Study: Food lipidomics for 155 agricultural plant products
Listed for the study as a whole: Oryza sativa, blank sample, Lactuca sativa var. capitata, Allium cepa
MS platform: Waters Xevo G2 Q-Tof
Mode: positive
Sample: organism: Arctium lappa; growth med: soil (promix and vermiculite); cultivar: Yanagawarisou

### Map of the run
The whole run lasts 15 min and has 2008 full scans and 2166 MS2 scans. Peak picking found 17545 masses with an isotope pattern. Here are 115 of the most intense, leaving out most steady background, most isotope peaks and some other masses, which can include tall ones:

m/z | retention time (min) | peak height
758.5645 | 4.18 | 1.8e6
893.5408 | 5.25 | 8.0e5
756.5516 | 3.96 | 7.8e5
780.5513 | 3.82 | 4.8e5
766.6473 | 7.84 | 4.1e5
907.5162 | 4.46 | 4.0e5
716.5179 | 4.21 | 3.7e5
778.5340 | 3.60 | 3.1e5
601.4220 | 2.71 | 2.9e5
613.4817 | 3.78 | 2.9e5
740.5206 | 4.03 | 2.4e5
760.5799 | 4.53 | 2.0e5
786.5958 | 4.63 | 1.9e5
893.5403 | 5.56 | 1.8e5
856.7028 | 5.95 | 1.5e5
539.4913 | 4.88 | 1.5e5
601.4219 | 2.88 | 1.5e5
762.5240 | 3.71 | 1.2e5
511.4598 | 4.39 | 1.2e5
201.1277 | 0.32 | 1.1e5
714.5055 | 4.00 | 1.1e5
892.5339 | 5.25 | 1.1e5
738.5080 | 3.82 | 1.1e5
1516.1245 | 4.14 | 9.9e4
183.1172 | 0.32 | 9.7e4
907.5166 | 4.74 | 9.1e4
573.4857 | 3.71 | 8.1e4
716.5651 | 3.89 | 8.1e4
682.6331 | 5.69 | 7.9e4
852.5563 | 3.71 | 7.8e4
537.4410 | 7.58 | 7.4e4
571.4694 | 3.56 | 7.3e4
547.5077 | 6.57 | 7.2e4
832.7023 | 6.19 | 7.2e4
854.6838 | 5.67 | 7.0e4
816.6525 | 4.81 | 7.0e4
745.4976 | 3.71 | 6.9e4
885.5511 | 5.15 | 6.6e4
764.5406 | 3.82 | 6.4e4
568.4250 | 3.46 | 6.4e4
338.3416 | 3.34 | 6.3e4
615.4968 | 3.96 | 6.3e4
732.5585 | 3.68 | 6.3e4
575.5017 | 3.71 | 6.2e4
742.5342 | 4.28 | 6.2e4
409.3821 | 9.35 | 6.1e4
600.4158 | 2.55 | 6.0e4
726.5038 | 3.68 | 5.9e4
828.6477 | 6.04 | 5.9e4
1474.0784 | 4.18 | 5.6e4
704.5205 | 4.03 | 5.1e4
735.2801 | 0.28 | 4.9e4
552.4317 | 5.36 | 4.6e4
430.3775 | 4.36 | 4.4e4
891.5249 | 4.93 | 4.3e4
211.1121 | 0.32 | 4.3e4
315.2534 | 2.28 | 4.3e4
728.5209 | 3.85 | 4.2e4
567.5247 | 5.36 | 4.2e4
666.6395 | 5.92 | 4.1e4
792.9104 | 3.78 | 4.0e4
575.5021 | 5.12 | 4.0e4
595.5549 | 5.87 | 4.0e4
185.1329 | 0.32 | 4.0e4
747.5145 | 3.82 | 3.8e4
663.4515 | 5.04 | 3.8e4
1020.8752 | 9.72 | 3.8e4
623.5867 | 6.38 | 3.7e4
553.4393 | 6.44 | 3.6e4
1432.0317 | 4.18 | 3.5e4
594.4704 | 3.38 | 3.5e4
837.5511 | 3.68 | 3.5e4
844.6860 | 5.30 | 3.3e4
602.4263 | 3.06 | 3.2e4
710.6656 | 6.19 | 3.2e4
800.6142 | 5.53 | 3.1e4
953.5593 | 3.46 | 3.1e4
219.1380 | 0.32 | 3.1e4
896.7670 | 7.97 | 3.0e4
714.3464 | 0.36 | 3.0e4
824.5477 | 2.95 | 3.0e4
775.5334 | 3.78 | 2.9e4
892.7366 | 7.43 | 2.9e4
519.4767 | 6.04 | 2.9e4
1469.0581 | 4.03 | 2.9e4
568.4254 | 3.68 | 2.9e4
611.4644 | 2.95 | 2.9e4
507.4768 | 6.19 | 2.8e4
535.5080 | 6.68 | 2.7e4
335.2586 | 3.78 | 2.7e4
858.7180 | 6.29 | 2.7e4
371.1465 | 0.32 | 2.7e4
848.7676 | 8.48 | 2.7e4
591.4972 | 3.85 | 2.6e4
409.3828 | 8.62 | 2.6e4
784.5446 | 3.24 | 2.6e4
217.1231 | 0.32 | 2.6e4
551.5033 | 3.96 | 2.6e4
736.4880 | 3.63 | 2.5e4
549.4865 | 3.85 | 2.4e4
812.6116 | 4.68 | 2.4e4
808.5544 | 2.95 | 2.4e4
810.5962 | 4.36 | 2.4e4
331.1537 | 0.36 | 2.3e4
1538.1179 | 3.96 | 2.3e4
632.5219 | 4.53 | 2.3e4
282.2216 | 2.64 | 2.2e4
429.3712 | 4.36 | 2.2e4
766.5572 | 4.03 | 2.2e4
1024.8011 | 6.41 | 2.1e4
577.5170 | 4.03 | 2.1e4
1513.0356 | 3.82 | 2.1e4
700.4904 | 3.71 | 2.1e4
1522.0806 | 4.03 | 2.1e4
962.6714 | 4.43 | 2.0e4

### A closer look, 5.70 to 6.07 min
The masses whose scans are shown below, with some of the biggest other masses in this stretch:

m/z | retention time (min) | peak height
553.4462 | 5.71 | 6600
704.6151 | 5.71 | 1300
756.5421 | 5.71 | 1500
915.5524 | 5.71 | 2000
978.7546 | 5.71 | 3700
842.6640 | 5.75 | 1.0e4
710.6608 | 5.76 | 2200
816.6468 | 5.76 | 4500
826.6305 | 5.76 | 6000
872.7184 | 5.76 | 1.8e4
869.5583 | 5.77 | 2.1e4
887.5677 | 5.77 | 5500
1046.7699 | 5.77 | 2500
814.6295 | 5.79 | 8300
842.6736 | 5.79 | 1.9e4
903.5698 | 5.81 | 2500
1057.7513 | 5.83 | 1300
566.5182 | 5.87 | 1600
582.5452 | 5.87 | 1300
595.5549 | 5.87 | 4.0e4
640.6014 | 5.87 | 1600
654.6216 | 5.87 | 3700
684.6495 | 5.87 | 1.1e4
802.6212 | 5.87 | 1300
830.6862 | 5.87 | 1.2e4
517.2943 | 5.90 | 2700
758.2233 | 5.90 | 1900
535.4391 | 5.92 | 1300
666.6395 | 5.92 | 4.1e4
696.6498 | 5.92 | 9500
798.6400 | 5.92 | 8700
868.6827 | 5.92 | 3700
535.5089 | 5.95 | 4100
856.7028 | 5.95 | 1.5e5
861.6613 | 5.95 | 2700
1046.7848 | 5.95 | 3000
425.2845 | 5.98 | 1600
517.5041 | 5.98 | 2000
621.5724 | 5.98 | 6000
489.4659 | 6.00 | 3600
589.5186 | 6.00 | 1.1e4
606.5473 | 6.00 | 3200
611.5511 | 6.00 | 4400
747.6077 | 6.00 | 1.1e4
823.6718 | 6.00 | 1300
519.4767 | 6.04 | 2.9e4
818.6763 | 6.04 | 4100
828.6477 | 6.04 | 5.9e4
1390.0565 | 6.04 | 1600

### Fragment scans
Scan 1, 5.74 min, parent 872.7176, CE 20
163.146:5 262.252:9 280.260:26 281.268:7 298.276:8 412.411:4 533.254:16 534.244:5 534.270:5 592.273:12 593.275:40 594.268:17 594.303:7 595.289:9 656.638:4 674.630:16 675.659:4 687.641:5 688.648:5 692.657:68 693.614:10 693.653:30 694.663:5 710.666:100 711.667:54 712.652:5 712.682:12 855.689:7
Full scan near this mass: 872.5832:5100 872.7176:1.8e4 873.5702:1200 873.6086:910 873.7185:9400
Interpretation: Fragment formulas: 711.667 C48H87O3+, 710.666 C44H88NO5+, 693.653 C48H85O2+, 692.657 C44H86NO4+, 674.630 C40H84NO6+, 280.260 C18H34NO+. Likely formula C50H97NO10 ([M+H]+, ion C50H98NO10+). Confidence 0.94. Likely class: Sphingolipids.

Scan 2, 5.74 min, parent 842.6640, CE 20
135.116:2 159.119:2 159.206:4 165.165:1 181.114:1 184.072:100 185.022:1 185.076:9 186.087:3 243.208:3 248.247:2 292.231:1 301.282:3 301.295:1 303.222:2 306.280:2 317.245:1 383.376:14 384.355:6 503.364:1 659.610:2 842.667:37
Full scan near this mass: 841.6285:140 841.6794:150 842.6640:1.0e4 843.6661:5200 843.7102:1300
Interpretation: [M+H]+ of PC 40:2, C48H92NO8P (rule-based lipid annotation). Sum composition; the individual chains are not resolved.

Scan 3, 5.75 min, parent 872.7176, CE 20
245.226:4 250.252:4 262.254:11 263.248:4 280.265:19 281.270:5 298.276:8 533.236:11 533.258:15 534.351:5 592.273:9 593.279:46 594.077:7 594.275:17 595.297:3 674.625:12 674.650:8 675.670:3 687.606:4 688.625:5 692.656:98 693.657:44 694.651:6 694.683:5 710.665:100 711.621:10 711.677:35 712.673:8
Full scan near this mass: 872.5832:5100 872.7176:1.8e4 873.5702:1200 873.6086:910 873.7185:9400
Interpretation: Precursor loses C6H10O5 to 710.665, C6H12O6 to 692.656. Likely formula C50H97NO10 ([M+H]+, ion C50H98NO10+). Confidence 0.92. Likely class: Sphingolipids. A better scan would help confirm this.

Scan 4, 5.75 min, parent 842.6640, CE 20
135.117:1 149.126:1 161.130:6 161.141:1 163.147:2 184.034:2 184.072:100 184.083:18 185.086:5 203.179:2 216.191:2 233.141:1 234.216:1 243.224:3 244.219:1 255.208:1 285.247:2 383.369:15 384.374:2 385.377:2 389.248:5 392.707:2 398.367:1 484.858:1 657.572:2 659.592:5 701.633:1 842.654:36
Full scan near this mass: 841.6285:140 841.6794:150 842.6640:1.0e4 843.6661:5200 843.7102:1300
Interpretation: Fragment formulas: 383.369 C28H47+, 184.072 C5H15NO4P+. PC 40:2, C48H92NO8P, [M+H]+; phosphatidylcholine by its class-specific fragments.

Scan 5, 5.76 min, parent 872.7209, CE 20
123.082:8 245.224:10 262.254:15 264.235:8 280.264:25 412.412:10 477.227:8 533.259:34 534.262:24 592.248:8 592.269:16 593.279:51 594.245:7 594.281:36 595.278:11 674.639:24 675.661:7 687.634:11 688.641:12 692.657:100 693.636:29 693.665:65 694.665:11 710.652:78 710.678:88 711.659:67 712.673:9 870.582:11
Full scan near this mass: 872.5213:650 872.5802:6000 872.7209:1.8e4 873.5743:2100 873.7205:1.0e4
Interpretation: Peaks explained: 711.659 C48H87O3+, 710.678 C48H88NO2+, 710.652 C47H84NO3+, 693.636 C44H85O5+, 692.657 C44H86NO4+, 280.264 C18H34NO+. Likely formula C50H97NO10 ([M+H]+, ion C50H98NO10+). Confidence 0.93. Likely class: Sphingolipids.

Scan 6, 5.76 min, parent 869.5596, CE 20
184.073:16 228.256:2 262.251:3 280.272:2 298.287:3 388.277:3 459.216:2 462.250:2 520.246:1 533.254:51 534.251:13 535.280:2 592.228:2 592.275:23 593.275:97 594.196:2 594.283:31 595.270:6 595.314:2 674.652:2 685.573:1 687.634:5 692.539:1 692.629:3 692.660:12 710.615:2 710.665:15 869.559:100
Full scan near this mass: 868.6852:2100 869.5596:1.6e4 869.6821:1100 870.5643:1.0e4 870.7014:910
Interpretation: Assigned product ions: 593.275 C35H37N4O5+, 533.254 C33H33N4O3+. Tentatively C=Cc1c(C)c2cc3nc(c4c5[nH]c(cc6nc(cc1[nH]2)C(C)=C6CC)c(C)c5C(O)=C4C(=O)OC)C(CCC(=O)OCC=C(C)CCC=C(C)CCCC(C)CCCC(C)C)C3C (C55H72N4O5, [M+H]+). Confidence 0.56.
Candidates for C55H72N4O5 [M+H]+, with the chance of each:
- C=Cc1c(C)c2cc3nc(c4c5[nH]c(cc6nc(cc1[nH]2)C(C)=C6CC)c(C)c5C(O)=C4C(=O)OC)C(CCC(=O)OCC=C(C)CCC=C(C)CCCC(C)CCCC(C)C)C3C, p=0.56
- none of these, p=0.44

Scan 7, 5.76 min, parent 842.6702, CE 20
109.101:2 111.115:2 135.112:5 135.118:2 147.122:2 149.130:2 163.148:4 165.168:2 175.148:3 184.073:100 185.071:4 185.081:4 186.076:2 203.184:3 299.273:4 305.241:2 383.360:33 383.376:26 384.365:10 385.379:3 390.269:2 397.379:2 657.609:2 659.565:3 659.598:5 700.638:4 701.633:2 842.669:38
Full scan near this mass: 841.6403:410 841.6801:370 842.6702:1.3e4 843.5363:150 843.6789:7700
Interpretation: Likely formula C48H92NO8P ([M+H]+, ion C48H93NO8P+). Confidence 0.84. Likely class: Glycerophospholipids. A better scan would help confirm this.

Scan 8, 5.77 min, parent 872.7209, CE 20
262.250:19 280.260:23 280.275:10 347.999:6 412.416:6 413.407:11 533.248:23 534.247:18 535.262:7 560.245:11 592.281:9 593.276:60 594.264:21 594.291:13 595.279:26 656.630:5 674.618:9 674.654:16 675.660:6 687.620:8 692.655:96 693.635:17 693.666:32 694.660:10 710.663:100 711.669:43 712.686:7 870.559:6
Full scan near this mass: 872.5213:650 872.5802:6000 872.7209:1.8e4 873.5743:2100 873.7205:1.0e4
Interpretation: Assigned ions: 712.686 C44H90NO5+, 710.663 C44H88NO5+, 693.635 C44H85O5+, 692.655 C44H86NO4+, 687.620 C41H83O7+, 674.654 C48H84N+. Likely formula C50H97NO10 ([M+H]+, ion C50H98NO10+). Confidence 0.91. Likely class: Sphingolipids.

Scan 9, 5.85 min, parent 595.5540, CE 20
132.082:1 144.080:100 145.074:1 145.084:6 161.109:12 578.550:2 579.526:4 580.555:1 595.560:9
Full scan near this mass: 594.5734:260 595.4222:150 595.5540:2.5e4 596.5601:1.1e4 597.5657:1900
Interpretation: Fragments: 579.526 C39H67N2O+, 161.109 C10H13N2+, 144.080 C10H10N+. Likely formula C40H70N2O ([M+H]+, ion C40H71N2O+). Confidence 0.99. Likely class: Indoles and derivatives.
Candidates for C40H70N2O [M+H]+, with the chance of each:
- CCCCCCCCCCCCCCCCCCCCCCCCCCCCCC(=O)NCCc1c[nH]c2ccccc12 (in silico), p=0.15
- none of these, p=0.85

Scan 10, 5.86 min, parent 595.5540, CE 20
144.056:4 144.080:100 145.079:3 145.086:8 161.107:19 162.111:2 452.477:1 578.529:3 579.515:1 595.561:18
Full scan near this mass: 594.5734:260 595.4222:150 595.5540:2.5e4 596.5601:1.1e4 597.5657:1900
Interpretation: Fragment formulas: 161.107 C10H13N2+, 144.080 C10H10N+. Composition C40H71N2O+; not identified further. Confidence 0.99. Likely class: Indoles and derivatives.

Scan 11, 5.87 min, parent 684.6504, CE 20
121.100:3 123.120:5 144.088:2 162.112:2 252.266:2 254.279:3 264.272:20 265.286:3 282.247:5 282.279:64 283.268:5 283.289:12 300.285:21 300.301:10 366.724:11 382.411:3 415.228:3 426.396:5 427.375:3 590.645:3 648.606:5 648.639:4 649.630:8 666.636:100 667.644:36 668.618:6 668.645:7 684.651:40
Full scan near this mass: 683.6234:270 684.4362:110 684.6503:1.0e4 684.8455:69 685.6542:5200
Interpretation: Peaks explained: 668.618 C41H82NO5+, 666.636 C42H84NO4+, 282.279 C18H36NO+. Composition C42H86NO5+; not identified further. Confidence 1.00. Likely class: Sphingolipids.

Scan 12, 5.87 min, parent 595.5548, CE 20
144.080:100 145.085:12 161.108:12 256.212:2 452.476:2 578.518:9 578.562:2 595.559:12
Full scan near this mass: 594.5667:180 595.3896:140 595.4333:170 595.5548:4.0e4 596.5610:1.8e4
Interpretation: Assigned ions: 161.108 C10H13N2+, 144.080 C10H10N+. Likely formula C40H70N2O ([M+H]+, ion C40H71N2O+). Confidence 0.99. Likely class: Indoles and derivatives.
Candidates for C40H70N2O [M+H]+, with the chance of each:
- CCCCCCCCCCCCCCCCCCCCCCCCCCCCCC(=O)NCCc1c[nH]c2ccccc12 (in silico), p=0.15
- none of these, p=0.85

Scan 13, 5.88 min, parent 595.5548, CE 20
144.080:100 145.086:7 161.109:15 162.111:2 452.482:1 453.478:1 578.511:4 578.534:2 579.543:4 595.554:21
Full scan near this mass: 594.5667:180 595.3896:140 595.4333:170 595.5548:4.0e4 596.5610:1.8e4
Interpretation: Assigned product ions: 161.109 C10H13N2+, 144.080 C10H10N+. Likely formula C40H70N2O ([M+H]+, ion C40H71N2O+). Confidence 0.99. Likely class: Indoles and derivatives.
Candidates for C40H70N2O [M+H]+, with the chance of each:
- CCCCCCCCCCCCCCCCCCCCCCCCCCCCCC(=O)NCCc1c[nH]c2ccccc12 (in silico), p=0.15
- none of these, p=0.85

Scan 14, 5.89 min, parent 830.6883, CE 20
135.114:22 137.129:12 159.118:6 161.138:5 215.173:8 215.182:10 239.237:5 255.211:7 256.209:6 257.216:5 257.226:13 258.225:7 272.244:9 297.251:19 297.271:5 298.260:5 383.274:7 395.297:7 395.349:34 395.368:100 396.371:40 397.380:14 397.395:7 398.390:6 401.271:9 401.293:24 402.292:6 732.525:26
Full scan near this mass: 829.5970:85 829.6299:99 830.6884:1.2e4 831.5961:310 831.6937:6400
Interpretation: Assigned product ions: 397.380 C29H49+, 395.368 C29H47+, 395.349 C25H47O3+. Composition C51H92NO7+; not identified further. Confidence 0.96. Likely class: Steroids and steroid derivatives.

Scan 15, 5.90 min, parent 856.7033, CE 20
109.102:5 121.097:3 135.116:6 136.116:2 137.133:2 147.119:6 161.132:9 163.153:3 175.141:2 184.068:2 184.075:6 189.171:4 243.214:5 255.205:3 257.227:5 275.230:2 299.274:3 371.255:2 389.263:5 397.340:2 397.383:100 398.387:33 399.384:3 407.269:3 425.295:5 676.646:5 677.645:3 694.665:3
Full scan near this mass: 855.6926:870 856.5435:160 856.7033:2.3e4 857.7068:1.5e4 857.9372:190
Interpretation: [M+NH4]+ of C53H90O7. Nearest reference: *OCC1OC(OC2CCC3(C)C(=CCC4C3CCC3(C)C(C(C)CCC(CC)C(C)C)CCC43)C2)C(O)C(O)C1O with * = one 18:2 acyl chain; the fit is partial.

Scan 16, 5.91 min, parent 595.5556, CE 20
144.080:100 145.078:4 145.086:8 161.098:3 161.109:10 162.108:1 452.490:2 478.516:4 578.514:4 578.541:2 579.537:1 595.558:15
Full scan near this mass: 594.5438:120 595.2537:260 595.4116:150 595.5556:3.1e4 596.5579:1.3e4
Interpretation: Fragment formulas: 161.109 C10H13N2+, 144.080 C10H10N+. Likely formula C40H70N2O ([M+H]+, ion C40H71N2O+). Confidence 0.98. Likely class: Indoles and derivatives.
Candidates for C40H70N2O [M+H]+, with the chance of each:
- CCCCCCCCCCCCCCCCCCCCCCCCCCCCCC(=O)NCCc1c[nH]c2ccccc12 (in silico), p=0.15
- none of these, p=0.85

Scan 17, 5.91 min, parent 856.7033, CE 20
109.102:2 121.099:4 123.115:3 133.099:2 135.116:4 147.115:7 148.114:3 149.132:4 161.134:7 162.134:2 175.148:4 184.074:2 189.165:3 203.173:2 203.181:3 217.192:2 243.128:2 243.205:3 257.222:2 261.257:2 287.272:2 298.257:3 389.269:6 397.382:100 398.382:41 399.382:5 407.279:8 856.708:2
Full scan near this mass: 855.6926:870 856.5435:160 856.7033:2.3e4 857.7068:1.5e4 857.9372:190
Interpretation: Peaks explained: 407.279 C24H39O5+, 398.382 C28H48N+, 397.382 C29H49+, 389.269 C24H37O4+, 135.116 C10H15+. Composition C53H94NO7+; not identified further. Confidence 0.97. Likely class: Steroids and steroid derivatives.

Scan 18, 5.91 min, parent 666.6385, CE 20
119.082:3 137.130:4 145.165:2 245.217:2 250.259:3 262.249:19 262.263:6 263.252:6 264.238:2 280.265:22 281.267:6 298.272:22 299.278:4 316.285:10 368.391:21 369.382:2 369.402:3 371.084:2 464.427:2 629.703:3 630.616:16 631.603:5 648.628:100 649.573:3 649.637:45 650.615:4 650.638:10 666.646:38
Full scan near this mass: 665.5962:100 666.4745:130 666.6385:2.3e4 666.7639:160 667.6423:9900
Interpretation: Assigned product ions: 648.628 C42H82NO3+, 630.616 C42H80NO2+, 368.391 C24H50NO+, 316.285 C18H38NO3+, 298.272 C18H36NO2+, 280.265 C18H34NO+. Composition C42H84NO4+; not identified further. Confidence 1.00. Likely class: Sphingolipids.

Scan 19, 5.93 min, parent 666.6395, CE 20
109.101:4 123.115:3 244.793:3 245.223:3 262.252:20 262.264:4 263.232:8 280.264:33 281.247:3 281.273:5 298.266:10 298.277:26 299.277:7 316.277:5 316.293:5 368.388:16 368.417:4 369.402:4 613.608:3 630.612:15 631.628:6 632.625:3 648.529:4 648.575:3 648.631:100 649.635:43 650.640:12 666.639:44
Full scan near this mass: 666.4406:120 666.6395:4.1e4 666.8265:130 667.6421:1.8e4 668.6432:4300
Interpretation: Assigned ions: 648.631 C42H82NO3+, 298.277 C18H36NO2+, 280.264 C18H34NO+, 262.252 C18H32N+. Composition C42H84NO4+; not identified further. Confidence 1.00. Likely class: Sphingolipids.

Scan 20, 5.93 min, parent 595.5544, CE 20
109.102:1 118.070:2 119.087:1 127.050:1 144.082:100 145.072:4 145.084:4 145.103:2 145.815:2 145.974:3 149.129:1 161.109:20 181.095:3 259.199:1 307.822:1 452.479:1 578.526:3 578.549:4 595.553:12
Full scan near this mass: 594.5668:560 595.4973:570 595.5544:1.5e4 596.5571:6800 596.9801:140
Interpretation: Assigned ions: 161.109 C10H13N2+, 144.082 C10H10N+. Likely formula C40H70N2O ([M+H]+, ion C40H71N2O+). Confidence 0.97. Likely class: Indoles and derivatives.
Candidates for C40H70N2O [M+H]+, with the chance of each:
- CCCCCCCCCCCCCCCCCCCCCCCCCCCCCC(=O)NCCc1c[nH]c2ccccc12 (in silico), p=0.15
- none of these, p=0.85

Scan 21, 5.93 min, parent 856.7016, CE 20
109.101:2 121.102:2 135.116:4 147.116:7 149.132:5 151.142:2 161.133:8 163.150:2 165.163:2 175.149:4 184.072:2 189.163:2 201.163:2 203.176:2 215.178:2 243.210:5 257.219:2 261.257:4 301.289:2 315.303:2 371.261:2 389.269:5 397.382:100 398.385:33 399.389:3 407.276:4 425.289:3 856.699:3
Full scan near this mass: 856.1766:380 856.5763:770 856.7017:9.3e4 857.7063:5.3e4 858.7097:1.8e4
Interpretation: Fragments: 397.382 C29H49+, 243.210 C18H27+, 161.133 C12H17+, 147.116 C11H15+. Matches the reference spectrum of *OCC1OC(OC2CCC3(C)C(=CCC4C3CCC3(C)C(C(C)CCC(CC)C(C)C)CCC43)C2)C(O)C(O)C1O with * = one 18:2 acyl chain: C53H90O7, ion [M+NH4]+. Double-bond position and branching are not determined.

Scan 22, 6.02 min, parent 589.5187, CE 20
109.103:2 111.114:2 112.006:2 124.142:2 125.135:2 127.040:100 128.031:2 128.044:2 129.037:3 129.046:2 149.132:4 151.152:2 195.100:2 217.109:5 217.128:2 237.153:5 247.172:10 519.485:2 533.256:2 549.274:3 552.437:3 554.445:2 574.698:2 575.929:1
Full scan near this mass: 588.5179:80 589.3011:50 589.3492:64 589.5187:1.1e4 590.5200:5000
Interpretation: Ion formula probably C38H69O4+. A better scan would help confirm this. Confidence 0.76.

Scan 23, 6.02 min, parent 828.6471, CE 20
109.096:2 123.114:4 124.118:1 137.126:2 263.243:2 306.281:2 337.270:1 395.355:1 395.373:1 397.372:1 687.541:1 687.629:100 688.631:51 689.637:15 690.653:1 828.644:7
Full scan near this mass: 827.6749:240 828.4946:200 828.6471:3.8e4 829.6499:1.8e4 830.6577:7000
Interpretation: Fragments are those of a phosphatidylethanolamine. Mass fits PE 42:2, C47H90NO8P, as [M+H]+. Only the total of carbons and double bonds is known.

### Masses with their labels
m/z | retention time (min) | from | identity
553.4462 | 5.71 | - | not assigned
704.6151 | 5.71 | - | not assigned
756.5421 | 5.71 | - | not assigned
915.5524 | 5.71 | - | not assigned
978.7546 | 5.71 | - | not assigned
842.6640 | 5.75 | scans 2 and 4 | PC 40:2, C48H92NO8P [M+H]+
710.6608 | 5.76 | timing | probably an in-source fragment of the molecule that gives 872.7184 (C50H97NO10)
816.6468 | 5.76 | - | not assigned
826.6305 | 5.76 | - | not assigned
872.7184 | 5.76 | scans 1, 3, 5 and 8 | probably C50H97NO10 [M+H]+
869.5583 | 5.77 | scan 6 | tentatively C=Cc1c(C)c2cc3nc(c4c5[nH]c(cc6nc(cc1[nH]2)C(C)=C6CC)c(C)c5C(O)=C4C(=O)OC)C(CCC(=O)OCC=C(C)CCC=C(C)CCCC(C)CCCC(C)C)C3C, C55H72N4O5 [M+H]+
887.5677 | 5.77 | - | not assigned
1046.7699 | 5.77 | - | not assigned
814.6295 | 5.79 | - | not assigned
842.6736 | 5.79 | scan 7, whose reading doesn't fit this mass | not assigned
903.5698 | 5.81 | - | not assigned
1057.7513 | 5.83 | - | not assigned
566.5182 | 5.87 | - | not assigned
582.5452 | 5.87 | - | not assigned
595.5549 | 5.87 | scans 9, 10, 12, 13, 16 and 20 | probably C40H70N2O [M+H]+
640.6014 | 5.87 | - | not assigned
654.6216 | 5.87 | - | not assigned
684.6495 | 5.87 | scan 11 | C42H86NO5+
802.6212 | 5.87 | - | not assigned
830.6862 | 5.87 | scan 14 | C51H92NO7+
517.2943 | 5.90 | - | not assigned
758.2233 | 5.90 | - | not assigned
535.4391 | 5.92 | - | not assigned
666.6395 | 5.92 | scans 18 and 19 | C42H84NO4+
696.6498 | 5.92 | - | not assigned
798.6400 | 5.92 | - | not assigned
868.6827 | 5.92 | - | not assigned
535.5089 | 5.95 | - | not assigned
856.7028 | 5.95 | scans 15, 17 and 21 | probably C53H90O7 [M+NH4]+
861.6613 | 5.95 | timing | probably [M+Na]+ of the molecule that gives 856.7028 (C53H90O7)
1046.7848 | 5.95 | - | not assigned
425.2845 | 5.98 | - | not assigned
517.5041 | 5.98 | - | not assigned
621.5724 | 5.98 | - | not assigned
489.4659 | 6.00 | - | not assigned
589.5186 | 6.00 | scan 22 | tentatively C38H69O4+
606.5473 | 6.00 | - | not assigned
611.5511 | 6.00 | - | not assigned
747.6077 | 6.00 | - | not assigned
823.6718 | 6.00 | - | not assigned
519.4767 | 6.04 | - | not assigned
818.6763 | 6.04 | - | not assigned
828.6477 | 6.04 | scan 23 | PE 42:2, C47H90NO8P [M+H]+
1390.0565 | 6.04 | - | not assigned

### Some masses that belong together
- At 5.76 min, 2 masses probably come from one molecule, C50H97NO10: 872.7184 [M+H]+ and 710.6608 fragment.
- At 5.95 min, 2 masses probably come from one molecule, C53H90O7: 856.7028 [M+NH4]+ and 861.6613 [M+Na]+.